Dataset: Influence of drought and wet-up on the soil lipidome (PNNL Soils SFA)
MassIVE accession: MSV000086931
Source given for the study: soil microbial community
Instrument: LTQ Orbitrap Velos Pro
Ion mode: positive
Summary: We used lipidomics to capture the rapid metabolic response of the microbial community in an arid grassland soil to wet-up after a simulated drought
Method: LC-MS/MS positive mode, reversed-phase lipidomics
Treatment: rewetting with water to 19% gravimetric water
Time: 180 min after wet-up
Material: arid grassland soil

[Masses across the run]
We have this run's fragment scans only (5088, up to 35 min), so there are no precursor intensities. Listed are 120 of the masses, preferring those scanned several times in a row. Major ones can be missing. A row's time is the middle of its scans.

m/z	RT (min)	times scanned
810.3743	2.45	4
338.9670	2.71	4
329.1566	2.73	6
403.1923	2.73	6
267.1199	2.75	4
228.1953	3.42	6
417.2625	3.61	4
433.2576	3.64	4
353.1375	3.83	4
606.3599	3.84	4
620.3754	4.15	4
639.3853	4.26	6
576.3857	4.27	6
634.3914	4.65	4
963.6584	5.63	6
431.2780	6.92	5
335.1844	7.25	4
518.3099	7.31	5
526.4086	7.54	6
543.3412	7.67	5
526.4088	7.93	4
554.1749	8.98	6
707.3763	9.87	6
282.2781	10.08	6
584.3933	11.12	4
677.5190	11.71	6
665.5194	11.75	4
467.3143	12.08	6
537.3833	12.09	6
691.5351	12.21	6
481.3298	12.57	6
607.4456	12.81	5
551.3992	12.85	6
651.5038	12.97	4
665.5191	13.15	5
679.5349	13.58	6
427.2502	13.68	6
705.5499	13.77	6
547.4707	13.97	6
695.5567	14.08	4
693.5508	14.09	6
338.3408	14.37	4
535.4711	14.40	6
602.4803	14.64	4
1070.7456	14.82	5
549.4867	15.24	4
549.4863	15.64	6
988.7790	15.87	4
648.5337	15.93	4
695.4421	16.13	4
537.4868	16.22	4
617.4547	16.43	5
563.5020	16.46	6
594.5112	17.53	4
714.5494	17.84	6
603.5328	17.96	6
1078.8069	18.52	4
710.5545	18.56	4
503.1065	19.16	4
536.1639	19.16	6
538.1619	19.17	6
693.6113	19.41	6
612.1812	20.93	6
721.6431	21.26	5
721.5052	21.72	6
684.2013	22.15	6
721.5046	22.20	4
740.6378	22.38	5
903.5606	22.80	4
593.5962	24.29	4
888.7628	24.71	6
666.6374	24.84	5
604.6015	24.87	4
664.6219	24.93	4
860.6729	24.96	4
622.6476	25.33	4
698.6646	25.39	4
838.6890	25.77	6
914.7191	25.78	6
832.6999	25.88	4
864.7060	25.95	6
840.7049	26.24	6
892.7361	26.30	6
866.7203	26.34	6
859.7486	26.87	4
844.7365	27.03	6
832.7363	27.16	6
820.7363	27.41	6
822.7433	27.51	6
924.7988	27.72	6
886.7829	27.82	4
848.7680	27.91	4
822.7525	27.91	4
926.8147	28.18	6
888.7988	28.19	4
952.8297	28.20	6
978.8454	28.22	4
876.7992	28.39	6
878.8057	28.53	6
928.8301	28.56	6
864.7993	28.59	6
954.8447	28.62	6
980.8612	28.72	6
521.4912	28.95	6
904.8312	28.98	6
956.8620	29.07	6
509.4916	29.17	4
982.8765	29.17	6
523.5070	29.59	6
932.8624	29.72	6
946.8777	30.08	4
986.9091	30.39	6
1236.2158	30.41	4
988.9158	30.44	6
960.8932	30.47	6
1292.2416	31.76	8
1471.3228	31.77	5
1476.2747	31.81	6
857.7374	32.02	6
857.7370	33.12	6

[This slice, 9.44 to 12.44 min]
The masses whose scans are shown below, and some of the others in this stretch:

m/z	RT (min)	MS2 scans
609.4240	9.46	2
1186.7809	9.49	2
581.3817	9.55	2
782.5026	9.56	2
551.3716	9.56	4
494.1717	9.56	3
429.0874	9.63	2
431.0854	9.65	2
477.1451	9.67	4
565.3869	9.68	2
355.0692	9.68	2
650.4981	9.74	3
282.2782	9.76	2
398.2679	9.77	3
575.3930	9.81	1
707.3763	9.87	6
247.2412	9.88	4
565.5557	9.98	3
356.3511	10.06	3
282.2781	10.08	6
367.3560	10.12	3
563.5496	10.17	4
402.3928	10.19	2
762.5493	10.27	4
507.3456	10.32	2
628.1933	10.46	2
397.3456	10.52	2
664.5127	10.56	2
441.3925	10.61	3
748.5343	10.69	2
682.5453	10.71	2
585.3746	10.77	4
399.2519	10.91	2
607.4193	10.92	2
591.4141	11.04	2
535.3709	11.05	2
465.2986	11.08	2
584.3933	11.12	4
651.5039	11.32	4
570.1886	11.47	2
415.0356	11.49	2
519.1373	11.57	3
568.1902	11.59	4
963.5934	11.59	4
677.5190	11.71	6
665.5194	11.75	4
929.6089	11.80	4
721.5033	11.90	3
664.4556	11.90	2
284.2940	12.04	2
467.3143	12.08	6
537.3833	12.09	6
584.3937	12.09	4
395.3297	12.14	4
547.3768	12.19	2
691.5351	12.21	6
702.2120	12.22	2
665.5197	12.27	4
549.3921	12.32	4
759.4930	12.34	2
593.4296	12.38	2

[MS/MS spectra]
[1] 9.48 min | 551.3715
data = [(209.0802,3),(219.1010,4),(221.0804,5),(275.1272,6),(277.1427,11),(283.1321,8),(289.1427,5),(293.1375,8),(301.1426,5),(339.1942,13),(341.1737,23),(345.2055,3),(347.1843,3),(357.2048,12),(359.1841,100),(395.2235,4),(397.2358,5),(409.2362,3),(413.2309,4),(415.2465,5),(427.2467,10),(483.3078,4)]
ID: C35H51O5+; most likely C35H50O5 as [M+H]+. No structure assigned. Likely class: Prenol lipids.
Fragment ions: m/z 219.1010 C13H15O3+ | m/z 221.0804 C12H13O4+ | m/z 275.1272 C16H19O4+ | m/z 277.1427 C16H21O4+ | m/z 283.1321 C18H19O3+ | m/z 289.1427 C17H21O4+ | m/z 293.1375 C16H21O5+ | m/z 301.1426 C18H21O4+ | m/z 339.1942 C22H27O3+ | m/z 341.1737 C21H25O4+ | m/z 357.2048 C22H29O4+ loss of C13H22O | m/z 359.1841 C21H27O5+ loss of C14H24 | m/z 397.2358 C25H33O4+ loss of C10H18O | m/z 413.2309 C25H33O5+ loss of C10H18 | m/z 415.2465 C25H35O5+ loss of C10H16 | m/z 427.2467 C26H35O5+ loss of C9H16

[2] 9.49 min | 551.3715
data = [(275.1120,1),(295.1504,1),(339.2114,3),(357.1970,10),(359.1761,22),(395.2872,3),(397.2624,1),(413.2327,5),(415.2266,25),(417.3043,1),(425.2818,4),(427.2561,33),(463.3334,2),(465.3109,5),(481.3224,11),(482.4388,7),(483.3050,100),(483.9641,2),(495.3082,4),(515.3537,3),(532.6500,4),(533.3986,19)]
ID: Ion formula probably C35H51O5+. A better scan would help confirm this. Much of the strong signal is not assigned to this ion.

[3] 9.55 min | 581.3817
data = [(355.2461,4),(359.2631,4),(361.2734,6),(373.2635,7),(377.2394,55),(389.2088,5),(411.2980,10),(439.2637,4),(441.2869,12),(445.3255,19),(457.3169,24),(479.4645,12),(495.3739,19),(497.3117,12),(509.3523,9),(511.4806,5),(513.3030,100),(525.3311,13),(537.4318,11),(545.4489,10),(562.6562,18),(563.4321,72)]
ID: Ion formula probably C36H53O6+. A better scan would help confirm this. Much of the strong signal is not assigned to this ion.

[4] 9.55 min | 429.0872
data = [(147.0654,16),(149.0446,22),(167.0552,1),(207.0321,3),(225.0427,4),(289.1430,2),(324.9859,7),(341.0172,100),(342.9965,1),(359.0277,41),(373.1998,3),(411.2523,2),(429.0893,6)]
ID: Reads as siloxane background ion.

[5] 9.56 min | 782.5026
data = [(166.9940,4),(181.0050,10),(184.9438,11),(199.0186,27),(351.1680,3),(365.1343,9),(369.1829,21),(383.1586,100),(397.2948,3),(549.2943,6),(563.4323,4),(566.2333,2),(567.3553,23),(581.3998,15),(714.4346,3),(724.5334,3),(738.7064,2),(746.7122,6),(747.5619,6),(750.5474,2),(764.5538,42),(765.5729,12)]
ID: Composition C42H72NO12+; not identified further. A better scan would help confirm this.

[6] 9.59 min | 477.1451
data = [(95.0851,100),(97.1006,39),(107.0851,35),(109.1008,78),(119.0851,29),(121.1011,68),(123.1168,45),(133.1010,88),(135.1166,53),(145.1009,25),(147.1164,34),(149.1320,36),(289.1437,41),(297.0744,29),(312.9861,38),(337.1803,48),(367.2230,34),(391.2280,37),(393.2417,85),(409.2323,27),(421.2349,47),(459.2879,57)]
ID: By mass alone: 149.1320 C11H17+, 147.1164 C11H15+, 145.1009 C11H13+, 135.1166 C10H15+, 133.1010 C10H13+, 123.1168 C9H15+, 121.1011 C9H13+, 119.0851 C9H11+, 109.1008 C8H13+, 107.0851 C8H11+, 97.1006 C7H13+, 95.0851 C7H11+.

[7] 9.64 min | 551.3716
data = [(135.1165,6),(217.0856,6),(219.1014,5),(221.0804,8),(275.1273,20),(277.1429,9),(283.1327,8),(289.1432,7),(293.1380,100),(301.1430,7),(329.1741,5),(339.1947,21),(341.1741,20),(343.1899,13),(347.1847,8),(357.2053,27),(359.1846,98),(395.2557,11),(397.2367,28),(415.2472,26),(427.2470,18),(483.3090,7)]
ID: Ion formula probably C35H51O5+. Likely class: Prenol lipids.
Fragment ions: m/z 135.1165 C10H15+ | m/z 217.0856 C13H13O3+ | m/z 219.1014 C13H15O3+ | m/z 221.0804 C12H13O4+ | m/z 275.1273 C16H19O4+ | m/z 277.1429 C16H21O4+ | m/z 283.1327 C18H19O3+ | m/z 289.1432 C17H21O4+ | m/z 293.1380 C16H21O5+ | m/z 301.1430 C18H21O4+ | m/z 329.1741 C20H25O4+ | m/z 339.1947 C22H27O3+ | m/z 341.1741 C21H25O4+ | m/z 343.1899 C21H27O4+ | m/z 347.1847 C20H27O5+ | m/z 357.2053 C22H29O4+ loss of C13H22O | m/z 359.1846 C21H27O5+ loss of C14H24 | m/z 395.2557 C26H35O3+ loss of C9H16O2 | m/z 397.2367 C25H33O4+ loss of C10H18O | m/z 415.2472 C25H35O5+ loss of C10H16 | m/z 427.2470 C26H35O5+ loss of C9H16 | m/z 483.3090 C30H43O5+ loss of C5H8

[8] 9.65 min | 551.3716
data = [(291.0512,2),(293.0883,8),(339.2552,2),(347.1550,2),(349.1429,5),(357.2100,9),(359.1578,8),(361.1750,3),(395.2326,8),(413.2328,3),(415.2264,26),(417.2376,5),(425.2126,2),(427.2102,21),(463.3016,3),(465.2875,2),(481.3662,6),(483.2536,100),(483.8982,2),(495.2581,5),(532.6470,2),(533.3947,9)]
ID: Ion formula probably C35H51O5+. A better scan would help confirm this. Much of the strong signal is not assigned to this ion.

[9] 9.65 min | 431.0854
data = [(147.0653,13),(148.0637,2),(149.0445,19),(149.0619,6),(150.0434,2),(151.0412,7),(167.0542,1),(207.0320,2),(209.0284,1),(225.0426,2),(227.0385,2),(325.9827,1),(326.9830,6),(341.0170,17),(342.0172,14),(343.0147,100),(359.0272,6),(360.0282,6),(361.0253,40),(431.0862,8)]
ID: Reads as metal adduct ion.

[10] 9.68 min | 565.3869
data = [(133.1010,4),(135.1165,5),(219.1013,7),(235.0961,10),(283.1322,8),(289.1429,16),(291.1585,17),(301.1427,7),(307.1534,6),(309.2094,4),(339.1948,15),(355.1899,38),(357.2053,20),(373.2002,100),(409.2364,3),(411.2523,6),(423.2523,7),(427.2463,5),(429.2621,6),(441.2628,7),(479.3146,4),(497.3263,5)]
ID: Ion formula probably C36H53O5+. Likely class: Prenol lipids.
Fragment ions: m/z 135.1165 C10H15+ | m/z 219.1013 C13H15O3+ | m/z 235.0961 C13H15O4+ | m/z 283.1322 C18H19O3+ | m/z 289.1429 C17H21O4+ | m/z 291.1585 C17H23O4+ | m/z 301.1427 C18H21O4+ | m/z 307.1534 C17H23O5+ | m/z 339.1948 C22H27O3+ | m/z 355.1899 C22H27O4+ | m/z 357.2053 C22H29O4+ | m/z 373.2002 C22H29O5+ loss of C14H24 | m/z 411.2523 C26H35O4+ loss of C10H18O | m/z 423.2523 C27H35O4+ loss of C9H18O | m/z 427.2463 C26H35O5+ loss of C10H18 | m/z 429.2621 C26H37O5+ loss of C10H16 | m/z 441.2628 C27H37O5+ loss of C9H16 | m/z 479.3146 C31H43O4+ loss of C5H10O | m/z 497.3263 C31H45O5+ loss of C5H8

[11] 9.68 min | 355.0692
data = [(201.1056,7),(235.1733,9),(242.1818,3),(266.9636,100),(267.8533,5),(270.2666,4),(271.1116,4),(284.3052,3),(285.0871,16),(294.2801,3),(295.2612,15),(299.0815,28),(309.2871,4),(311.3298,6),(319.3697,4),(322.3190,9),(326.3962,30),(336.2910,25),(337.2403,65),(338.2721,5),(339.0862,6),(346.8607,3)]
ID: Reads as siloxane background ion. A better scan would help confirm this.

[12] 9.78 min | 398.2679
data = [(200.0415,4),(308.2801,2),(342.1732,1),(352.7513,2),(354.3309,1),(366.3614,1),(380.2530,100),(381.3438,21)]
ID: Composition C25H36NO3+; not identified further. A better scan would help confirm this.

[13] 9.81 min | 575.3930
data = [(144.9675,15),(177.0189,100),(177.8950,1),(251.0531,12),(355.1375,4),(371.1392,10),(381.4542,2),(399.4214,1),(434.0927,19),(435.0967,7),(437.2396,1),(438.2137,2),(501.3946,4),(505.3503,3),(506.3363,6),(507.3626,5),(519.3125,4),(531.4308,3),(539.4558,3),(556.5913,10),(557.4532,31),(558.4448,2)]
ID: Ion formula probably C34H55O7+. A better scan would help confirm this.

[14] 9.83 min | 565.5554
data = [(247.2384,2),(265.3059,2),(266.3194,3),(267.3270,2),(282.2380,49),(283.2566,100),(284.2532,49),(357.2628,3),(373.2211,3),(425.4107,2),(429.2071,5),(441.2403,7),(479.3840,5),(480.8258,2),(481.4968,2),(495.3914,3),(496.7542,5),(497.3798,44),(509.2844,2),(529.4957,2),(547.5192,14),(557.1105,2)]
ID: Ion formula probably C36H71N2O2+. The selected precursor is its M+2 isotope peak.

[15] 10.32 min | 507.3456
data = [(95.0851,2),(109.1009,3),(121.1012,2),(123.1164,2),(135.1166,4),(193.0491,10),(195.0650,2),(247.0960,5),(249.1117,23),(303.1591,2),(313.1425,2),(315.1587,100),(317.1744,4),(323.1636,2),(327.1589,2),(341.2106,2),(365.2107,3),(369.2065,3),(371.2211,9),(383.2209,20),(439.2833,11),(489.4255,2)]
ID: Precursor ion composition C33H47O4+; no structure assigned.
Fragment ions: m/z 193.0491 C10H9O4+ | m/z 247.0960 C14H15O4+ | m/z 249.1117 C14H17O4+ | m/z 315.1587 C19H23O4+ loss of C14H24 | m/z 317.1744 C19H25O4+ loss of C14H22 | m/z 371.2211 C23H31O4+ loss of C10H16 | m/z 383.2209 C24H31O4+ loss of C9H16 | m/z 439.2833 C28H39O4+ loss of C5H8

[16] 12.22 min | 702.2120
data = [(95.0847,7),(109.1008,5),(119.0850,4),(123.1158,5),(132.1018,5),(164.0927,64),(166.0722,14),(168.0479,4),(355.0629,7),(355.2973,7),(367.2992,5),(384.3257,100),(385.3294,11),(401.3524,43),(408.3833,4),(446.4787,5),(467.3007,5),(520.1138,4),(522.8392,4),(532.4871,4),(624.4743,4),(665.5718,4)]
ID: By mass alone: 166.0722 C6H8N5O+, 164.0927 C7H10N5+, 109.1008 C8H13+, 95.0847 C7H11+.

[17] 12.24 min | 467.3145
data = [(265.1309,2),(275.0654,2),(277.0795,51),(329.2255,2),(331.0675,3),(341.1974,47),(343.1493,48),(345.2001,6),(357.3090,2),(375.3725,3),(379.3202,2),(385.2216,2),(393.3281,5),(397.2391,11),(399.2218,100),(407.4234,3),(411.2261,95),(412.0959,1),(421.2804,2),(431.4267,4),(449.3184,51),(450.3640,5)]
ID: Ion formula probably C30H43O4+. A better scan would help confirm this. Much of the strong signal is not assigned to this ion.

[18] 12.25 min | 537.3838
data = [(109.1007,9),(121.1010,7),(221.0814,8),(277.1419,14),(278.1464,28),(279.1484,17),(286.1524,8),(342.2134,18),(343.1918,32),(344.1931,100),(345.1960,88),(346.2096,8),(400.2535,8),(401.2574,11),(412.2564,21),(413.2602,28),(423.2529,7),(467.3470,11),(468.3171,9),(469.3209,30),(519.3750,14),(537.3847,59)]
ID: Losses from the precursor: H2O to 519.3750, C5H8 to 469.3209. By mass alone: 121.1010 C9H13+, 109.1007 C8H13+.

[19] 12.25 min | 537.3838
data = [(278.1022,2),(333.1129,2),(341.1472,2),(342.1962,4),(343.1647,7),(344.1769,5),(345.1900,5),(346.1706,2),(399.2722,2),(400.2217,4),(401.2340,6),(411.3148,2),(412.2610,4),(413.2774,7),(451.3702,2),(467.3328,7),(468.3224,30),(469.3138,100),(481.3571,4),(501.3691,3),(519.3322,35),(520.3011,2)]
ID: Ion formula probably C35H51O4+. The selected precursor is its M+2 isotope peak.

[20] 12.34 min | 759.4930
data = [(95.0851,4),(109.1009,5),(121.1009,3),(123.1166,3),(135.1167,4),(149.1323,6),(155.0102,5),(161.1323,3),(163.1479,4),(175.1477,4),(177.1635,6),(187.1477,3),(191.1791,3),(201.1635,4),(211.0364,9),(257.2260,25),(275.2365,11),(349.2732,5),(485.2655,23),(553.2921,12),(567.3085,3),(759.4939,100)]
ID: By mass alone: 163.1479 C12H19+, 161.1323 C12H17+, 149.1323 C11H17+, 135.1167 C10H15+, 123.1166 C9H15+, 121.1009 C9H13+, 109.1009 C8H13+, 95.0851 C7H11+. Tentative formulas, best first: C44H72O8P+, score 0.46.

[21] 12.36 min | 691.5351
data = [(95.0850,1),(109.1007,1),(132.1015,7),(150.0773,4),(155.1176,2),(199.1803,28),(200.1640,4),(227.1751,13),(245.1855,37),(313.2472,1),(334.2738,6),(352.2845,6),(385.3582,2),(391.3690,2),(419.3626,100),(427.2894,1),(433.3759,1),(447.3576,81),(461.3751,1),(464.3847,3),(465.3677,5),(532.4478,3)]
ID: Ion formula probably C39H71N4O6+.
Fragment ions: m/z 132.1015 C6H14NO2+ | m/z 199.1803 C11H23N2O+ | m/z 200.1640 C11H22NO2+ | m/z 227.1751 C12H23N2O2+ | m/z 245.1855 C12H25N2O3+ | m/z 334.2738 C21H36NO2+ | m/z 352.2845 C21H38NO3+ | m/z 419.3626 C26H47N2O2+ | m/z 447.3576 C27H47N2O3+ | m/z 465.3677 C27H49N2O4+

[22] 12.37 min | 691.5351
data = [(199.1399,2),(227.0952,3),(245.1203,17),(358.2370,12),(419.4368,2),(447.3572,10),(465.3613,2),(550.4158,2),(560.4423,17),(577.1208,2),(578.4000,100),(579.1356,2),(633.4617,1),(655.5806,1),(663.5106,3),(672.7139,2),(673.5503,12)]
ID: Reads as inorganic or metal-containing ion. A better scan would help confirm this.

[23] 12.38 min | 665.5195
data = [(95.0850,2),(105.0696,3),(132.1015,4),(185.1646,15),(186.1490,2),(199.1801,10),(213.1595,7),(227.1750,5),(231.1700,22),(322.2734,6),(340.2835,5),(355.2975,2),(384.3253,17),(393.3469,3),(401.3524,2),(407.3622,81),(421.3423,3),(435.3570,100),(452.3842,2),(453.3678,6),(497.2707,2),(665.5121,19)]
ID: C37H69N4O6+; most likely C37H68N4O6 as [M+H]+. No structure assigned.
Fragment ions: m/z 185.1646 C10H21N2O+ | m/z 199.1801 C11H23N2O+ | m/z 213.1595 C11H21N2O2+ | m/z 227.1750 C12H23N2O2+ | m/z 231.1700 C11H23N2O3+ | m/z 322.2734 C20H36NO2+ | m/z 340.2835 C20H38NO3+ | m/z 384.3253 C26H42NO+ | m/z 407.3622 C25H47N2O2+ | m/z 435.3570 C26H47N2O3+ | m/z 453.3678 C26H49N2O4+ | m/z 665.5121 C37H69N4O6+ (precursor)

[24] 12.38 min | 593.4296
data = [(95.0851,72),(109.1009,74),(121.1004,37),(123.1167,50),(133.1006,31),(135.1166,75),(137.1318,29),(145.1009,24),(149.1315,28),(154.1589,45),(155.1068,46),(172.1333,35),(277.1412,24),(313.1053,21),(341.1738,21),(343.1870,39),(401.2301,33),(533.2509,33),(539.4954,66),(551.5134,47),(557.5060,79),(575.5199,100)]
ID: By mass alone: 172.1333 C9H18NO2+, 155.1068 C9H15O2+, 154.1589 C10H20N+, 149.1315 C11H17+, 145.1009 C11H13+, 137.1318 C10H17+, 135.1166 C10H15+, 133.1006 C10H13+, 123.1167 C9H15+, 121.1004 C9H13+, 109.1009 C8H13+, 95.0851 C7H11+.

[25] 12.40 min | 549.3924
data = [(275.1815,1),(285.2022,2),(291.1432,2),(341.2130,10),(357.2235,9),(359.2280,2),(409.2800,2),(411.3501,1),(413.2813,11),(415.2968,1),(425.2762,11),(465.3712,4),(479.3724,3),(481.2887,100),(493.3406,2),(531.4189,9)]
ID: Ion formula probably C36H53O4+. A better scan would help confirm this. Much of the strong signal is not assigned to this ion.

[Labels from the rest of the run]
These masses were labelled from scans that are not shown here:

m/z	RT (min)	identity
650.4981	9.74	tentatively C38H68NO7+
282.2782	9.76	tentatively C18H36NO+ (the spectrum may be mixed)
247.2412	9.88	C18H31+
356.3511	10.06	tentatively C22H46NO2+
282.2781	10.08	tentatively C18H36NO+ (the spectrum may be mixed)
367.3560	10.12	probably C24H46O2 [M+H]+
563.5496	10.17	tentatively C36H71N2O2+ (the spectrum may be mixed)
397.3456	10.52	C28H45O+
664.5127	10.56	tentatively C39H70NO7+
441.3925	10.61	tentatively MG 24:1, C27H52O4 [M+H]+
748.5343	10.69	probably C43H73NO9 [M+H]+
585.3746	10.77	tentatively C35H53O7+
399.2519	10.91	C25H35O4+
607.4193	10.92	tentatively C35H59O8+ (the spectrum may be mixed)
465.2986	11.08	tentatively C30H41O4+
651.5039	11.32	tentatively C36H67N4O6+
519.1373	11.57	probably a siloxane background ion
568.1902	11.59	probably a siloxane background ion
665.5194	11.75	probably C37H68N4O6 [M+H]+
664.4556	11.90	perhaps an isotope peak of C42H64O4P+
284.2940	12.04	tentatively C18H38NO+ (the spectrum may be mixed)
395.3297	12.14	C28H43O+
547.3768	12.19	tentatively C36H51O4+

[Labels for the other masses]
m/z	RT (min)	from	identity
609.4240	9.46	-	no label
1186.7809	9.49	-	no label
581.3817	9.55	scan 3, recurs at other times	tentatively C36H53O6+ (the spectrum may be mixed) (perhaps background, or a peak's tail)
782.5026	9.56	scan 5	probably C42H72NO12+
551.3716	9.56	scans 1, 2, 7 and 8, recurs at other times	probably C35H50O5 [M+H]+ (perhaps background, or a peak's tail)
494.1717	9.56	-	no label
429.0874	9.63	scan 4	probably a siloxane background ion
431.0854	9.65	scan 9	probably a metal adduct ion
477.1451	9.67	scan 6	no label
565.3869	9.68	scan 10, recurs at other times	tentatively C36H53O5+ (perhaps background, or a peak's tail)
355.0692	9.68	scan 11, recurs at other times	probably a siloxane background ion (perhaps background, or a peak's tail)
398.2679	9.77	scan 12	probably C25H36NO3+
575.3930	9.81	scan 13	tentatively C34H55O7+
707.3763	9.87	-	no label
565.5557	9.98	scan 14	perhaps an isotope peak of C36H71N2O2+
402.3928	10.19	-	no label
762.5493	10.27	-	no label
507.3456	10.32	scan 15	C33H47O4+
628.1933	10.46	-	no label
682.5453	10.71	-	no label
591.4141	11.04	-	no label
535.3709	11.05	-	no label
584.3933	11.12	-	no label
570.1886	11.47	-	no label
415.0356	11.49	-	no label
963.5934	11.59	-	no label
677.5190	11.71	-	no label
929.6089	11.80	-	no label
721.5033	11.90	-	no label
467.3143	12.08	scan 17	tentatively C30H43O4+ (the spectrum may be mixed)
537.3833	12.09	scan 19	perhaps an isotope peak of C35H51O4+
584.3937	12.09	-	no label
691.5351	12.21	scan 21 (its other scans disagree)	tentatively C39H71N4O6+
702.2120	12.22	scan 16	no label
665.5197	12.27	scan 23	probably C37H68N4O6 [M+H]+
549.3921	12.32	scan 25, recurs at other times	tentatively C36H53O4+ (the spectrum may be mixed) (perhaps background, or a peak's tail)
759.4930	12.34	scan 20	no label
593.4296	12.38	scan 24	no label